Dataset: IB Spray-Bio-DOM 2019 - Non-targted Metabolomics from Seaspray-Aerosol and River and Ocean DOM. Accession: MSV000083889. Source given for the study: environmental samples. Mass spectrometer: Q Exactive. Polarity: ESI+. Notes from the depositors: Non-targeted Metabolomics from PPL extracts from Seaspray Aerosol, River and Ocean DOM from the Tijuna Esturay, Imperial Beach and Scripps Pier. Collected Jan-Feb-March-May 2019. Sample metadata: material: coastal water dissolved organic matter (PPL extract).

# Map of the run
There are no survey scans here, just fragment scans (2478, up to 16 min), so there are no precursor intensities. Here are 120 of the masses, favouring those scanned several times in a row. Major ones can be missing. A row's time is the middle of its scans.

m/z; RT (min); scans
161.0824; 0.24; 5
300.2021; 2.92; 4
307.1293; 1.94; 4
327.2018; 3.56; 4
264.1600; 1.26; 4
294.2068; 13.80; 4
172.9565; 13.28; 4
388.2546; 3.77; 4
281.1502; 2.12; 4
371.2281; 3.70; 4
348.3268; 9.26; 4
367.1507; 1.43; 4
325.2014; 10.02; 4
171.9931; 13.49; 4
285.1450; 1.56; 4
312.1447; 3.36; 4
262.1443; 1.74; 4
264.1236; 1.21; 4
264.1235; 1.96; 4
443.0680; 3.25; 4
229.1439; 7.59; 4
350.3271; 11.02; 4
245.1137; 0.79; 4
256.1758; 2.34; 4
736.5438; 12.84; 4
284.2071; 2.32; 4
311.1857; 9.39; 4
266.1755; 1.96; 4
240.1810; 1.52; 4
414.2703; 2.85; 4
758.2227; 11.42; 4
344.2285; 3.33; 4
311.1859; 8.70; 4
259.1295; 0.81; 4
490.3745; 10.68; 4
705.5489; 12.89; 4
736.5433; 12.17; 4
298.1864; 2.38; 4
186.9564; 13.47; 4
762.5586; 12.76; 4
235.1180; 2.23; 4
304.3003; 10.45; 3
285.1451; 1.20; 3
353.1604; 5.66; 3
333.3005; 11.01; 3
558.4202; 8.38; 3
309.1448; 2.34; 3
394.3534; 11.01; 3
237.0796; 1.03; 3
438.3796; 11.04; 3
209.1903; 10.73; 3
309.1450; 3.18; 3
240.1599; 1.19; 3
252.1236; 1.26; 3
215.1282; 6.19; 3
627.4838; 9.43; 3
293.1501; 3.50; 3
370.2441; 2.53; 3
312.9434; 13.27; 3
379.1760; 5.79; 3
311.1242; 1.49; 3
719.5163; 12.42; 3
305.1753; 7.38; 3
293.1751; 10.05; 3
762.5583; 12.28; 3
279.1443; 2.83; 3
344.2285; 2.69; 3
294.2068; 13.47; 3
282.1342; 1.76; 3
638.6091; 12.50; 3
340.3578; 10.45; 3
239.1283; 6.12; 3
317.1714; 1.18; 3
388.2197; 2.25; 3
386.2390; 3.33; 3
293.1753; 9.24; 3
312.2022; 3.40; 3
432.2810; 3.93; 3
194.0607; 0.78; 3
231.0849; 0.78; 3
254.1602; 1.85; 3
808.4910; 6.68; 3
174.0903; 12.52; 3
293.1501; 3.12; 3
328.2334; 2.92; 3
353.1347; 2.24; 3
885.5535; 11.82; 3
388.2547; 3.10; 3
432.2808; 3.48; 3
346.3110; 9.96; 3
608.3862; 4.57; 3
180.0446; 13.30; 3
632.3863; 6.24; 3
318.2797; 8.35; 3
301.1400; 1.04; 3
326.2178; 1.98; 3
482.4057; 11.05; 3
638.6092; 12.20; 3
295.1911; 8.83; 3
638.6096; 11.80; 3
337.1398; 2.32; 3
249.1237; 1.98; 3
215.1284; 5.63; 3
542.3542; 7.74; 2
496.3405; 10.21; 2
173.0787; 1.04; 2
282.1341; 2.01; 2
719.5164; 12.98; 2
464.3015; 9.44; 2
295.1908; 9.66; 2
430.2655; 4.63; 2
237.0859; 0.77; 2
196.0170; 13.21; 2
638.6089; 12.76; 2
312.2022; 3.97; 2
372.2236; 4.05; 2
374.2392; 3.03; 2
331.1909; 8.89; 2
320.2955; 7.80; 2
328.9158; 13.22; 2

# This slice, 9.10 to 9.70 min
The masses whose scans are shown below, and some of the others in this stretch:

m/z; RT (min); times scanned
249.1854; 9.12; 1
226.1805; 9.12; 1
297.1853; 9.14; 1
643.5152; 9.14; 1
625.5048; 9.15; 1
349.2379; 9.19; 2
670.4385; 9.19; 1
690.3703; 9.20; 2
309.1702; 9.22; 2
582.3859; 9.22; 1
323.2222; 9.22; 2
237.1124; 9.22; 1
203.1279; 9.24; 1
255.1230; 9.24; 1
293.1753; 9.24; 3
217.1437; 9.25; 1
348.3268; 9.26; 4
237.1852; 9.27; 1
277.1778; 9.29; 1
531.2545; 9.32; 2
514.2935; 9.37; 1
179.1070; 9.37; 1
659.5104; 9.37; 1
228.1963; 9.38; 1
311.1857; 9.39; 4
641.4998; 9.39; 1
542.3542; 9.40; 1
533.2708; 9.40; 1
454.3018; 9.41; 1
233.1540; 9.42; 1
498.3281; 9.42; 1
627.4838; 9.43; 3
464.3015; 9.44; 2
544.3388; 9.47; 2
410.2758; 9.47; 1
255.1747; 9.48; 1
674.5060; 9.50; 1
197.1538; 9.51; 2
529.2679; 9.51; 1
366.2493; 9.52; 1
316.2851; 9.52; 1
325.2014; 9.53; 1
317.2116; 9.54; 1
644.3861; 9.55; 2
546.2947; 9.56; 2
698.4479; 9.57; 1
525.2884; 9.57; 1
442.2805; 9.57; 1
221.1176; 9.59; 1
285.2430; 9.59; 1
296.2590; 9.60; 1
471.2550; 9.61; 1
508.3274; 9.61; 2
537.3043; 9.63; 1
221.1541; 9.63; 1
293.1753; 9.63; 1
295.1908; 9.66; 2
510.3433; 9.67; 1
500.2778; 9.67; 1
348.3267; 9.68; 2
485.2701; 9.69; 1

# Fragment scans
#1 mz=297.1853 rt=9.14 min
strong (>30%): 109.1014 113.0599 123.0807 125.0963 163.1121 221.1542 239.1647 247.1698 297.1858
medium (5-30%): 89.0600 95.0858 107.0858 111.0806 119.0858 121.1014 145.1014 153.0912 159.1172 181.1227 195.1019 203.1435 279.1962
Ion formula C20H25O2+; adduct and structure open. Estimated probability 0.99.
Peak formulas, by exact mass: 95.0858 = C7H11+; 107.0858 = C8H11+ (loss of C12H14O2); 109.1014 = C8H13+ (loss of C12H12O2); 111.0806 = C7H11O+ (loss of C13H14O); 113.0599 = C6H9O2+ (loss of C14H16); 119.0858 = C9H11+ (loss of C11H14O2); 121.1014 = C9H13+ (loss of C11H12O2); 123.0807 = C8H11O+ (loss of C12H14O); 125.0963 = C8H13O+ (loss of C12H12O); 145.1014 = C11H13+ (loss of C9H12O2); 153.0912 = C9H13O2+ (loss of C11H12); 159.1172 = C12H15+ (loss of C8H10O2); 163.1121 = C11H15O+ (loss of C9H10O); 181.1227 = C11H17O2+ (loss of C9H8); 203.1435 = C14H19O+ (loss of C6H6O); 221.1542 = C14H21O2+ (loss of C6H4); 247.1698 = C16H23O2+ (loss of C4H2); 297.1858 = C20H25O2+ precursor

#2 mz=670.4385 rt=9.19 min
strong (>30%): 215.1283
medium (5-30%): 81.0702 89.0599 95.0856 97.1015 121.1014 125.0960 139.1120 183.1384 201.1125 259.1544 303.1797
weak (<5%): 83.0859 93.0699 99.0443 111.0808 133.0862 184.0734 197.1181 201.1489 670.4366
Likely formula C32H60O13 ([M+NH4]+, ion C32H64NO13+). Estimated probability 0.97.
Peak formulas, by exact mass: 81.0702 = C6H9+; 83.0859 = C6H11+; 89.0599 = C4H9O2+; 93.0699 = C7H9+; 95.0856 = C7H11+; 97.1015 = C7H13+; 99.0443 = C5H7O2+; 121.1014 = C9H13+; 125.0960 = C8H13O+; 139.1120 = C9H15O+; 183.1384 = C11H19O2+; 201.1125 = C10H17O4+; 201.1489 = C11H21O3+; 215.1283 = C11H19O4+; 259.1544 = C13H23O5+; 670.4366 = C32H64NO13+ precursor

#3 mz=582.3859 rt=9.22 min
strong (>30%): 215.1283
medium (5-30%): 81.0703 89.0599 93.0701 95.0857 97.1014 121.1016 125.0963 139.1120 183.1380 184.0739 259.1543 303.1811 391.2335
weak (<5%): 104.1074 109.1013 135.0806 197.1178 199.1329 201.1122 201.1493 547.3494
Likely formula C28H52O11 ([M+NH4]+, ion C28H56NO11+). Estimated probability 0.98.
Peak formulas, by exact mass: 81.0703 = C6H9+; 89.0599 = C4H9O2+; 93.0701 = C7H9+; 95.0857 = C7H11+; 97.1014 = C7H13+; 109.1013 = C8H13+; 121.1016 = C9H13+; 125.0963 = C8H13O+; 139.1120 = C9H15O+; 183.1380 = C11H19O2+; 197.1178 = C11H17O3+; 199.1329 = C11H19O3+; 201.1122 = C10H17O4+; 201.1493 = C11H21O3+; 215.1283 = C11H19O4+; 259.1543 = C13H23O5+; 303.1811 = C15H27O6+; 391.2335 = C19H35O8+ (loss of C9H21NO3)

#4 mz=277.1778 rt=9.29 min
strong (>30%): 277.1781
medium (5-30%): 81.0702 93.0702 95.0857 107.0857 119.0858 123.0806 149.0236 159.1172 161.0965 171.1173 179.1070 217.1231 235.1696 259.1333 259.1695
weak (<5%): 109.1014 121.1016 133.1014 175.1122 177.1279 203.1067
Tentative composition C15H26NaO3+. Estimated probability 0.64.
Peak formulas, by exact mass: 81.0702 = C6H9+ (loss of C9H17NaO3); 93.0702 = C7H9+ (loss of C8H17NaO3); 95.0857 = C7H11+ (loss of C8H15NaO3); 107.0857 = C8H11+ (loss of C7H15NaO3); 109.1014 = C8H13+ (loss of C7H13NaO3); 119.0858 = C9H11+; 121.1016 = C9H13+ (loss of C6H13NaO3); 123.0806 = C8H11O+ (loss of C7H15NaO2); 159.1172 = C12H15+; 171.1173 = C13H15+; 175.1122 = C12H15O+; 177.1279 = C12H17O+; 179.1070 = C11H15O2+; 235.1696 = C15H23O2+; 277.1781 = C15H26NaO3+ precursor

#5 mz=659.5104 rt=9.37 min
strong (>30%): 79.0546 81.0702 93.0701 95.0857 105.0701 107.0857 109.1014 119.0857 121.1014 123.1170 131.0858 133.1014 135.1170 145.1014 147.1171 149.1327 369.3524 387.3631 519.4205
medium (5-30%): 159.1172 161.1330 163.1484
Tentative composition C37H71O9+. Another ion of the same compound would help confirm this. Estimated probability 0.76.
Peak formulas, by exact mass: 79.0546 = C6H7+; 81.0702 = C6H9+; 93.0701 = C7H9+; 95.0857 = C7H11+; 105.0701 = C8H9+; 107.0857 = C8H11+; 109.1014 = C8H13+; 119.0857 = C9H11+; 121.1014 = C9H13+; 123.1170 = C9H15+; 131.0858 = C10H11+; 135.1170 = C10H15+; 145.1014 = C11H13+; 147.1171 = C11H15+; 149.1327 = C11H17+; 159.1172 = C12H15+; 161.1330 = C12H17+; 163.1484 = C12H19+

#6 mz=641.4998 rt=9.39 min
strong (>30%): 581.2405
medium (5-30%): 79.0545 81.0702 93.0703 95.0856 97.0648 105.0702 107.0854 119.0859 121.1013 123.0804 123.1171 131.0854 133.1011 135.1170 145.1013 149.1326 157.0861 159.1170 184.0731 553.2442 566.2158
Likely formula C37H68O8 ([M+H]+, ion C37H69O8+). A better scan would help confirm this. Estimated probability 0.83.
Peak formulas, by exact mass: 79.0545 = C6H7+; 81.0702 = C6H9+; 93.0703 = C7H9+; 95.0856 = C7H11+; 97.0648 = C6H9O+; 105.0702 = C8H9+; 107.0854 = C8H11+; 119.0859 = C9H11+; 121.1013 = C9H13+; 123.0804 = C8H11O+; 123.1171 = C9H15+; 131.0854 = C10H11+; 135.1170 = C10H15+; 145.1013 = C11H13+; 149.1326 = C11H17+; 157.0861 = C8H13O3+; 159.1170 = C12H15+

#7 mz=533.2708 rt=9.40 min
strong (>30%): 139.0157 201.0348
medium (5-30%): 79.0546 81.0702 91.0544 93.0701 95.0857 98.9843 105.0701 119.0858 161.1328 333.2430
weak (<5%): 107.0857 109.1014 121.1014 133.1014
Small ions: 161.1328 C12H17+, 119.0858 C9H11+, 105.0701 C8H9+, 95.0857 C7H11+, 93.0701 C7H9+, 91.0544 C7H7+, 81.0702 C6H9+, 79.0546 C6H7+. Candidate ion formulas, none certain: C26H46O7PS+ 0.09. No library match.

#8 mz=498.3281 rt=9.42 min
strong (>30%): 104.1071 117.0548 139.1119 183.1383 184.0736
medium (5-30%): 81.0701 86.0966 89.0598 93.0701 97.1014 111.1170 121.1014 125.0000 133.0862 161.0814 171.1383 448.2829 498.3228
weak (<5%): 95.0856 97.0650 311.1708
Small ions: 171.1383 C10H19O2+, 161.0814 C7H13O4+, 139.1119 C9H15O+, 121.1014 C9H13+, 117.0548 C5H9O3+, 111.1170 C8H15+, 104.1071 C5H14NO+, 97.1014 C7H13+, 93.0701 C7H9+, 89.0598 C4H9O2+, 86.0966 C5H12N+, 81.0701 C6H9+. No confident formula. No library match.

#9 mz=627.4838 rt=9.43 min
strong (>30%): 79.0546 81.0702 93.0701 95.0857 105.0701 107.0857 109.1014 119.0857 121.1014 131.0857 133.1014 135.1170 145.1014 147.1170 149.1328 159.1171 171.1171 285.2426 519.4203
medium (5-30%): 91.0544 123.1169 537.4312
Tentative composition C36H67O8+. Estimated probability 0.50.
Peak formulas, by exact mass: 79.0546 = C6H7+; 81.0702 = C6H9+; 91.0544 = C7H7+; 93.0701 = C7H9+; 95.0857 = C7H11+; 105.0701 = C8H9+; 107.0857 = C8H11+; 109.1014 = C8H13+; 119.0857 = C9H11+; 121.1014 = C9H13+; 123.1169 = C9H15+; 131.0857 = C10H11+; 135.1170 = C10H15+; 145.1014 = C11H13+; 147.1170 = C11H15+; 149.1328 = C11H17+; 159.1171 = C12H15+; 171.1171 = C13H15+; 285.2426 = C17H33O3+; 537.4312 = C36H57O3+

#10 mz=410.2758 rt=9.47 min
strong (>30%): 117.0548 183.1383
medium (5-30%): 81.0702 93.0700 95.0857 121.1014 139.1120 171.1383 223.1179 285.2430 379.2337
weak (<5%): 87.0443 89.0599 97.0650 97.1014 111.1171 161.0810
Likely formula C19H36O8 ([M+NH4]+, ion C19H40NO8+). Estimated probability 0.86.
Peak formulas, by exact mass: 81.0702 = C6H9+; 93.0700 = C7H9+; 95.0857 = C7H11+; 97.1014 = C7H13+; 111.1171 = C8H15+; 117.0548 = C5H9O3+; 121.1014 = C9H13+; 139.1120 = C9H15O+; 171.1383 = C10H19O2+; 183.1383 = C11H19O2+; 223.1179 = C9H19O6+ (loss of C10H21NO2); 285.2430 = C17H33O3+ (loss of C2H7NO5); 379.2337 = C18H35O8+ (loss of CH5N)

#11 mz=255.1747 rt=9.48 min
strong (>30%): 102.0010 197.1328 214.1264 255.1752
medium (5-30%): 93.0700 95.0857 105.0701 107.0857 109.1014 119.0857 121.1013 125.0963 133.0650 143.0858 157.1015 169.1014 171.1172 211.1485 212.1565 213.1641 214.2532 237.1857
Ion formula C18H23O+; adduct and structure open.

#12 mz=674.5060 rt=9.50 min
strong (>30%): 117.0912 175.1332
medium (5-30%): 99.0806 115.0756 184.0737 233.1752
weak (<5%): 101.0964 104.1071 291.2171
[M+NH4]+ of C33H68O12, probably PPG (11), CC(O)COC(C)COC(C)COC(C)COC(C)COC(C)COC(C)COC(C)COC(C)COC(C)COC(C)CO. Estimated probability 0.71.
Ranked candidates for C33H68O12 [M+NH4]+: 71% PPG (11), CC(O)COC(C)COC(C)COC(C)COC(C)COC(C)COC(C)COC(C)COC(C)COC(C)COC(C)CO; 29% something else
Peak formulas, by exact mass: 99.0806 = C6H11O+; 101.0964 = C6H13O+; 115.0756 = C6H11O2+; 117.0912 = C6H13O2+; 175.1332 = C9H19O3+; 233.1752 = C12H25O4+

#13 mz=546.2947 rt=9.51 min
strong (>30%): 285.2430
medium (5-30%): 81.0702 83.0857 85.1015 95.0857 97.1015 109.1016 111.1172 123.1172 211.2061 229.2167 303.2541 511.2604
A weak lead: SQMG 14:0, C23H44O11S, [M+NH4]+. Estimated probability 0.65.
Peak formulas, by exact mass: 81.0702 = C6H9+; 83.0857 = C6H11+; 85.1015 = C6H13+; 95.0857 = C7H11+; 97.1015 = C7H13+; 109.1016 = C8H13+; 111.1172 = C8H15+; 123.1172 = C9H15+; 211.2061 = C14H27O+; 229.2167 = C14H29O2+; 285.2430 = C17H33O3+; 303.2541 = C17H35O4+

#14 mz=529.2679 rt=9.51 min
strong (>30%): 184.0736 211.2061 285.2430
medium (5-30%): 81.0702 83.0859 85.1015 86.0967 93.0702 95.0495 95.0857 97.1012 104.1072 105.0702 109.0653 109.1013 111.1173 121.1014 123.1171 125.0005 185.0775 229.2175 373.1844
Comes out with scan 13, and the two masses fit one molecule, C23H44O11S, as [M+NH4]+ there and [M+H]+ here. Going by this scan only: Small ions: 123.1171 C9H15+, 121.1014 C9H13+, 111.1173 C8H15+, 109.1013 C8H13+, 109.0653 C7H9O+, 105.0702 C8H9+, 104.1072 C5H14NO+, 97.1012 C7H13+, 95.0857 C7H11+, 95.0495 C6H7O+, 93.0702 C7H9+, 86.0967 C5H12N+, 85.1015 C6H13+, 83.0859 C6H11+, 81.0702 C6H9+. No confident formula. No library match.

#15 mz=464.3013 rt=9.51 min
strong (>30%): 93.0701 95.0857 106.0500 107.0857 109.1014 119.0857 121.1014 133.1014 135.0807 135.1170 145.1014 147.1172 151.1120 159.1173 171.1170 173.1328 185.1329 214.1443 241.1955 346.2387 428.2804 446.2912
Ion formula C26H42NO6+; adduct and structure open. Estimated probability 1.00.
Peak formulas, by exact mass: 93.0701 = C7H9+; 95.0857 = C7H11+; 106.0500 = C3H8NO3+; 107.0857 = C8H11+; 109.1014 = C8H13+; 119.0857 = C9H11+; 121.1014 = C9H13+; 135.0807 = C9H11O+; 135.1170 = C10H15+; 145.1014 = C11H13+; 147.1172 = C11H15+; 151.1120 = C10H15O+; 159.1173 = C12H15+; 171.1170 = C13H15+; 173.1328 = C13H17+; 185.1329 = C14H17+; 214.1443 = C11H20NO3+; 241.1955 = C18H25+; 346.2387 = C21H32NO3+ (loss of C5H10O3); 428.2804 = C26H38NO4+ (loss of 2 H2O); 446.2912 = C26H40NO5+ (loss of H2O)

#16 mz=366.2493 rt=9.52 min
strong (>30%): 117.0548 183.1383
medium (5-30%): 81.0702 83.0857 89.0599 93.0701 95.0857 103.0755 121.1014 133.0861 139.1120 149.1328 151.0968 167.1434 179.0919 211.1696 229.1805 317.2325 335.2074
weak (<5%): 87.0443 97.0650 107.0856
Likely formula C17H32O7 ([M+NH4]+, ion C17H36NO7+). A better scan would help confirm this. Estimated probability 0.93.
Peak formulas, by exact mass: 81.0702 = C6H9+; 83.0857 = C6H11+; 87.0443 = C4H7O2+; 89.0599 = C4H9O2+; 93.0701 = C7H9+; 95.0857 = C7H11+; 97.0650 = C6H9O+; 103.0755 = C5H11O2+; 107.0856 = C8H11+; 117.0548 = C5H9O3+; 121.1014 = C9H13+; 139.1120 = C9H15O+; 149.1328 = C11H17+; 151.0968 = C6H15O4+; 167.1434 = C11H19O+; 179.0919 = C7H15O5+ (loss of C10H21NO2); 183.1383 = C11H19O2+; 229.1805 = C13H25O3+ (loss of C4H11NO4); 335.2074 = C16H31O7+ (loss of CH5N)

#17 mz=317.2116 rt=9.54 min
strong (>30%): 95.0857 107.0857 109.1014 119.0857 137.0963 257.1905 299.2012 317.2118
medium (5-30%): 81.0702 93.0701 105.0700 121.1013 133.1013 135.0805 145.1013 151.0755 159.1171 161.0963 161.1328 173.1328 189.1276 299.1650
Likely formula C20H28O3 ([M+H]+, ion C20H29O3+). Estimated probability 0.76.
Ranked candidates for C20H28O3 [M+H]+: 18% hydroxyretinoate, CC(C=CC1=C(C)C(O)CCC1(C)C)=CC=CC(C)=CC(=O)O; 7% CC(C=CC1=C(C)C(=O)C(O)CC1(C)C)=CC=CC(C)=CCO; 5% CC(C=CC=C(C)C=CC(=O)C1(C)CC(O)CC1(C)C)=CC=O; 3% CC(C=CC=C(C)C=CC12OC1(C)CC(O)CC2(C)C)=CC=O (in silico); 67% something else
Peak formulas, by exact mass: 81.0702 = C6H9+; 93.0701 = C7H9+; 95.0857 = C7H11+; 105.0700 = C8H9+; 107.0857 = C8H11+; 109.1014 = C8H13+; 119.0857 = C9H11+ (loss of C11H18O3); 121.1013 = C9H13+ (loss of C11H16O3); 135.0805 = C9H11O+ (loss of C11H18O2); 137.0963 = C9H13O+ (loss of C11H16O2); 145.1013 = C11H13+ (loss of C9H16O3); 151.0755 = C9H11O2+ (loss of C11H18O); 159.1171 = C12H15+ (loss of C8H14O3); 161.0963 = C11H13O+ (loss of C9H16O2); 161.1328 = C12H17+ (loss of C8H12O3); 173.1328 = C13H17+ (loss of C7H12O3); 189.1276 = C13H17O+ (loss of C7H12O2); 257.1905 = C18H25O+ (loss of C2H4O2); 299.2012 = C20H27O2+ (loss of H2O); 317.2118 = C20H29O3+ precursor

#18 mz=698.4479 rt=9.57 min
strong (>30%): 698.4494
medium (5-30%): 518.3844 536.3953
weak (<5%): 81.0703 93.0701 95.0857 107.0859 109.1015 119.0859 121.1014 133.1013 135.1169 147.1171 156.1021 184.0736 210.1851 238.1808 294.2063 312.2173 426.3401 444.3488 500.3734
Tentative composition C37H64NO11+. Estimated probability 0.88.
Peak formulas, by exact mass: 81.0703 = C6H9+; 93.0701 = C7H9+; 95.0857 = C7H11+; 107.0859 = C8H11+; 109.1015 = C8H13+; 119.0859 = C9H11+; 121.1014 = C9H13+; 135.1169 = C10H15+; 147.1171 = C11H15+; 156.1021 = C8H14NO2+; 210.1851 = C13H24NO+; 238.1808 = C14H24NO2+; 294.2063 = C17H28NO3+; 312.2173 = C17H30NO4+; 444.3488 = C28H46NO3+; 500.3734 = C31H50NO4+ (loss of C6H14O7); 518.3844 = C31H52NO5+ (loss of C6H12O6); 536.3953 = C31H54NO6+ (loss of C6H10O5); 698.4494 = C37H64NO11+ precursor

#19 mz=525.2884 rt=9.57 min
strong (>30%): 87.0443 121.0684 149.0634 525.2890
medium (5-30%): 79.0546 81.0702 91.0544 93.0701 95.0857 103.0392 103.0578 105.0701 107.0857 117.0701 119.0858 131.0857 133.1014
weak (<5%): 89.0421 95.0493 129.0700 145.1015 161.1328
Candidate ion formulas, none certain: C28H45O7S+ 0.73. The first would be C28H44O7S as [M+H]+. If C28H45O7S+: fragment formulas: 161.1328 C12H17+, 149.0634 C6H13O2S+, 145.1015 C11H13+, 131.0857 C10H11+, 121.0684 C5H13OS+, 119.0858 C9H11+, 117.0701 C9H9+, 107.0857 C8H11+, 105.0701 C8H9+, 103.0578 C5H11S+, 103.0392 C4H7O3+, 95.0857 C7H11+, 95.0493 C6H7O+, 93.0701 C7H9+, 91.0544 C7H7+, 89.0421 C4H9S+, 87.0443 C4H7O2+, 81.0702 C6H9+, 79.0546 C6H7+. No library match.

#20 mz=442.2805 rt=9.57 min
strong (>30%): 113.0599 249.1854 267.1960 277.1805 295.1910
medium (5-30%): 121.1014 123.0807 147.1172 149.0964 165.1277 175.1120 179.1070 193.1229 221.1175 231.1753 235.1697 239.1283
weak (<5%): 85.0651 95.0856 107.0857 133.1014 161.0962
Ion formula C23H40NO7+; adduct and structure open. Estimated probability 1.00.
Peak formulas, by exact mass: 85.0651 = C5H9O+; 107.0857 = C8H11+; 113.0599 = C6H9O2+; 121.1014 = C9H13+; 123.0807 = C8H11O+; 147.1172 = C11H15+; 149.0964 = C10H13O+; 161.0962 = C11H13O+; 165.1277 = C11H17O+; 175.1120 = C12H15O+; 179.1070 = C11H15O2+; 193.1229 = C12H17O2+; 221.1175 = C13H17O3+; 231.1753 = C16H23O+; 235.1697 = C15H23O2+; 239.1283 = C13H19O4+; 249.1854 = C16H25O2+ (loss of C7H15NO5); 267.1960 = C16H27O3+ (loss of C7H13NO4); 277.1805 = C17H25O3+ (loss of C6H15NO4); 295.1910 = C17H27O4+ (loss of C6H13NO3)

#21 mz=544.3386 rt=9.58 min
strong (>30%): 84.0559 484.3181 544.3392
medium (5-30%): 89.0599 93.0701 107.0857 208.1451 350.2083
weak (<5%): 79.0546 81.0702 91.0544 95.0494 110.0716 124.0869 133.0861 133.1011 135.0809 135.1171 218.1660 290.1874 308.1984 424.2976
Likely formula C30H45N3O6 ([M+H]+, ion C30H46N3O6+). Estimated probability 0.85.
Peak formulas, by exact mass: 81.0702 = C6H9+; 84.0559 = C3H6N3+; 91.0544 = C7H7+; 93.0701 = C7H9+; 107.0857 = C8H11+; 110.0716 = C5H8N3+; 124.0869 = C6H10N3+; 135.0809 = C9H11O+; 135.1171 = C10H15+; 208.1451 = C11H18N3O+; 290.1874 = C16H24N3O2+; 350.2083 = C18H28N3O4+ (loss of C12H18O2); 424.2976 = C26H38N3O2+ (loss of C4H8O4); 484.3181 = C28H42N3O4+ (loss of C2H4O2); 544.3392 = C30H46N3O6+ precursor

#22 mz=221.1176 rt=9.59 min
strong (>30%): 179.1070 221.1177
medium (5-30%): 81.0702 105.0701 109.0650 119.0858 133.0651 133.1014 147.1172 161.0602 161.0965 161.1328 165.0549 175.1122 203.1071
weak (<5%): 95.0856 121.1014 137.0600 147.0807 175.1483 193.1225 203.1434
Ion formula C13H17O3+; adduct and structure open. A better scan would help confirm this. Estimated probability 0.98.
Peak formulas, by exact mass: 81.0702 = C6H9+ (loss of C7H8O3); 95.0856 = C7H11+ (loss of C6H6O3); 105.0701 = C8H9+ (loss of C5H8O3); 109.0650 = C7H9O+ (loss of C6H8O2); 119.0858 = C9H11+ (loss of C4H6O3); 121.1014 = C9H13+ (loss of C4H4O3); 133.0651 = C9H9O+ (loss of C4H8O2); 137.0600 = C8H9O2+ (loss of C5H8O); 147.0807 = C10H11O+ (loss of C3H6O2); 147.1172 = C11H15+ (loss of C2H2O3); 161.0602 = C10H9O2+ (loss of C3H8O); 161.0965 = C11H13O+ (loss of C2H4O2); 165.0549 = C9H9O3+ (loss of C4H8); 175.1122 = C12H15O+ (loss of CH2O2); 179.1070 = C11H15O2+ (loss of C2H2O); 193.1225 = C12H17O2+ (loss of CO); 203.1071 = C13H15O2+ (loss of H2O); 221.1177 = C13H17O3+ precursor

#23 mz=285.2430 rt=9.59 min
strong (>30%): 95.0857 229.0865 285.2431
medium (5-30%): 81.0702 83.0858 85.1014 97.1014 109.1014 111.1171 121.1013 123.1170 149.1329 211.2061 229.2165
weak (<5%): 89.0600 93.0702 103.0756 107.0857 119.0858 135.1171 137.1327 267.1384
Ion formula C17H33O3+; adduct and structure open. May be an in-source fragment. Estimated probability 1.00.
Peak formulas, by exact mass: 81.0702 = C6H9+; 83.0858 = C6H11+; 85.1014 = C6H13+; 93.0702 = C7H9+; 95.0857 = C7H11+ (loss of C10H22O3); 97.1014 = C7H13+ (loss of C10H20O3); 103.0756 = C5H11O2+ (loss of C12H22O); 107.0857 = C8H11+; 109.1014 = C8H13+ (loss of C9H20O3); 111.1171 = C8H15+ (loss of C9H18O3); 119.0858 = C9H11+; 121.1013 = C9H13+; 123.1170 = C9H15+ (loss of C8H18O3); 135.1171 = C10H15+; 137.1327 = C10H17+ (loss of C7H16O3); 149.1329 = C11H17+; 211.2061 = C14H27O+ (loss of C3H6O2); 229.2165 = C14H29O2+ (loss of C3H4O); 285.2431 = C17H33O3+ precursor

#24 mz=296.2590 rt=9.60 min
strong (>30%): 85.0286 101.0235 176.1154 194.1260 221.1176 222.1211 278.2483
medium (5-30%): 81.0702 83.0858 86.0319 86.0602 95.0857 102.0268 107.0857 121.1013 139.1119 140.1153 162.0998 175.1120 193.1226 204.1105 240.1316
Likely formula C18H33NO2 ([M+H]+, ion C18H34NO2+). Much of the strong signal is not assigned to this ion.

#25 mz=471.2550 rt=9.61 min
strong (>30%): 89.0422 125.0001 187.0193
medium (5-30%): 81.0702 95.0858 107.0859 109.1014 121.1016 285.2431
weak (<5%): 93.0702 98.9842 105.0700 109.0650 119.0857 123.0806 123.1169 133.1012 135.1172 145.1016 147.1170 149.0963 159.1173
Small ions: 121.1016 C9H13+, 109.1014 C8H13+, 107.0859 C8H11+, 95.0858 C7H11+, 81.0702 C6H9+. No confident formula. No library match.

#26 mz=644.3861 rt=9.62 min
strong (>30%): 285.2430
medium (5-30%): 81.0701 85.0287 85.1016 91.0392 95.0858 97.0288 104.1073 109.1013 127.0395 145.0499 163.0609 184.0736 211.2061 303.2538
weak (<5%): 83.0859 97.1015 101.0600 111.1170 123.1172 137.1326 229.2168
Tentative composition C29H58NO14+.
Peak formulas, by exact mass: 81.0701 = C6H9+; 85.0287 = C4H5O2+; 85.1016 = C6H13+; 91.0392 = C3H7O3+; 95.0858 = C7H11+; 97.0288 = C5H5O2+; 109.1013 = C8H13+; 123.1172 = C9H15+; 127.0395 = C6H7O3+; 145.0499 = C6H9O4+; 163.0609 = C6H11O5+; 211.2061 = C14H27O+; 229.2168 = C14H29O2+; 285.2430 = C17H33O3+; 303.2538 = C17H35O4+

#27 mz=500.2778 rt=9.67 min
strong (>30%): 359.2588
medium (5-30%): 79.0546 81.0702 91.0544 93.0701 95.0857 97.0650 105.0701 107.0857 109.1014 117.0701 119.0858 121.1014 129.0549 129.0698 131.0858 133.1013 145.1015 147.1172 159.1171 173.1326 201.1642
LPE 20:5, C25H42NO7P, [M+H]+; lysophosphatidylethanolamine by its class-specific fragments.
Peak formulas, by exact mass: 79.0546 = C6H7+; 81.0702 = C6H9+; 91.0544 = C7H7+; 93.0701 = C7H9+; 95.0857 = C7H11+; 97.0650 = C6H9O+; 105.0701 = C8H9+; 107.0857 = C8H11+; 109.1014 = C8H13+; 117.0701 = C9H9+; 119.0858 = C9H11+; 121.1014 = C9H13+; 129.0549 = C6H9O3+; 129.0698 = C10H9+; 131.0858 = C10H11+; 145.1015 = C11H13+; 147.1172 = C11H15+; 159.1171 = C12H15+; 173.1326 = C13H17+; 201.1642 = C15H21+; 359.2588 = C23H35O3+ (loss of C2H8NO4P)

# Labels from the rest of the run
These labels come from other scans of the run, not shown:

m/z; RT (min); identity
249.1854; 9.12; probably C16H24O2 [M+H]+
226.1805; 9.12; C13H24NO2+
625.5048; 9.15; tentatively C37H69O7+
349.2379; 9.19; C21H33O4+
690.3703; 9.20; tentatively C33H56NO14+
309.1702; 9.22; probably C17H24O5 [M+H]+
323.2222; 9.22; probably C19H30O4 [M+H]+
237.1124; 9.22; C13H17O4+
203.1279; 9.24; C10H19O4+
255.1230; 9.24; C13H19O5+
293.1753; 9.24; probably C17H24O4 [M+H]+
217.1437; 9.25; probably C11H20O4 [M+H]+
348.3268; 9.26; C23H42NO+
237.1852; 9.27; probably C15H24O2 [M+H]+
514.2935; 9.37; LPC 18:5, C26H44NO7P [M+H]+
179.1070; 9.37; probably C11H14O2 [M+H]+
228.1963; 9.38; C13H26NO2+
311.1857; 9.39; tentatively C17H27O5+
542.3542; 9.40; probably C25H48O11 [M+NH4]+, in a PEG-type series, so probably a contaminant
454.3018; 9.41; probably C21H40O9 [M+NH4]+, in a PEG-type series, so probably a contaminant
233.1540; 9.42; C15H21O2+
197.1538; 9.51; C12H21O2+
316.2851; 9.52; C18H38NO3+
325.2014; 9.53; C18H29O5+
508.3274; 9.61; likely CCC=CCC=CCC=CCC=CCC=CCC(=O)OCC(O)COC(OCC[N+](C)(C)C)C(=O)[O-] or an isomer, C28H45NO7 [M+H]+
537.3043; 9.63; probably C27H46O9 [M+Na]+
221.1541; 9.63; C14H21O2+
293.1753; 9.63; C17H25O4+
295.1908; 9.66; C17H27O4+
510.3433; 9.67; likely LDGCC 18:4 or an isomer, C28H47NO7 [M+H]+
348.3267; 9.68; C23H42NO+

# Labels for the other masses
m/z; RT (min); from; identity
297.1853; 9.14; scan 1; C20H25O2+
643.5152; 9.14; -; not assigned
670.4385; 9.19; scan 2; probably C32H60O13 [M+NH4]+
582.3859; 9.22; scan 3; probably C28H52O11 [M+NH4]+
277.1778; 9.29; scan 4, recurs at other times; tentatively C15H26NaO3+ (perhaps background, or a peak's tail)
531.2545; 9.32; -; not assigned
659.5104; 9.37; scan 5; tentatively C37H71O9+
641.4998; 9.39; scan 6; probably C37H68O8 [M+H]+
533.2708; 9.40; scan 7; not assigned
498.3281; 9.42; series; probably an ethoxylated polymer, in a series with steps of C2H4O
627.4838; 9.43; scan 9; tentatively C36H67O8+
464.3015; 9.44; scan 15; C26H42NO6+
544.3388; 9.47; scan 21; probably C30H45N3O6 [M+H]+
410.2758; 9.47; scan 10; probably C19H36O8 [M+NH4]+, in a PEG-type series, so probably a contaminant
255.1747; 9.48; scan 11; probably C18H23O+
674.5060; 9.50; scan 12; likely PPG (11), C33H68O12 [M+NH4]+, usually a lab contaminant
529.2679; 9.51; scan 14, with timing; probably [M+H]+ of the molecule that gives 546.2947 (tentatively SQMG 14:0)
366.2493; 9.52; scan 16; probably C17H32O7 [M+NH4]+, in a PEG-type series, so probably a contaminant
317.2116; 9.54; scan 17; probably C20H28O3 [M+H]+
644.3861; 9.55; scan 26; tentatively C29H58NO14+
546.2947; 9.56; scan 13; tentatively SQMG 14:0, C23H44O11S [M+NH4]+
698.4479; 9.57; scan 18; tentatively C37H64NO11+
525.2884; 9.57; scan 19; not assigned
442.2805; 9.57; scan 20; C23H40NO7+
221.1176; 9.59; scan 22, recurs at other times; probably C13H17O3+ (perhaps background, or a peak's tail)
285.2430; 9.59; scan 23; C17H33O3+
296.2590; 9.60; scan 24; probably C18H33NO2 [M+H]+ (the spectrum may be mixed)
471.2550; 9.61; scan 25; not assigned
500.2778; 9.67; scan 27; LPE 20:5, C25H42NO7P [M+H]+
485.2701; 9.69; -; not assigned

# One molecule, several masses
- At 9.56 min, 2 masses probably come from one molecule, tentatively SQMG 14:0 (C23H44O11S): 546.2947 [M+NH4]+ and 529.2679 [M+H]+.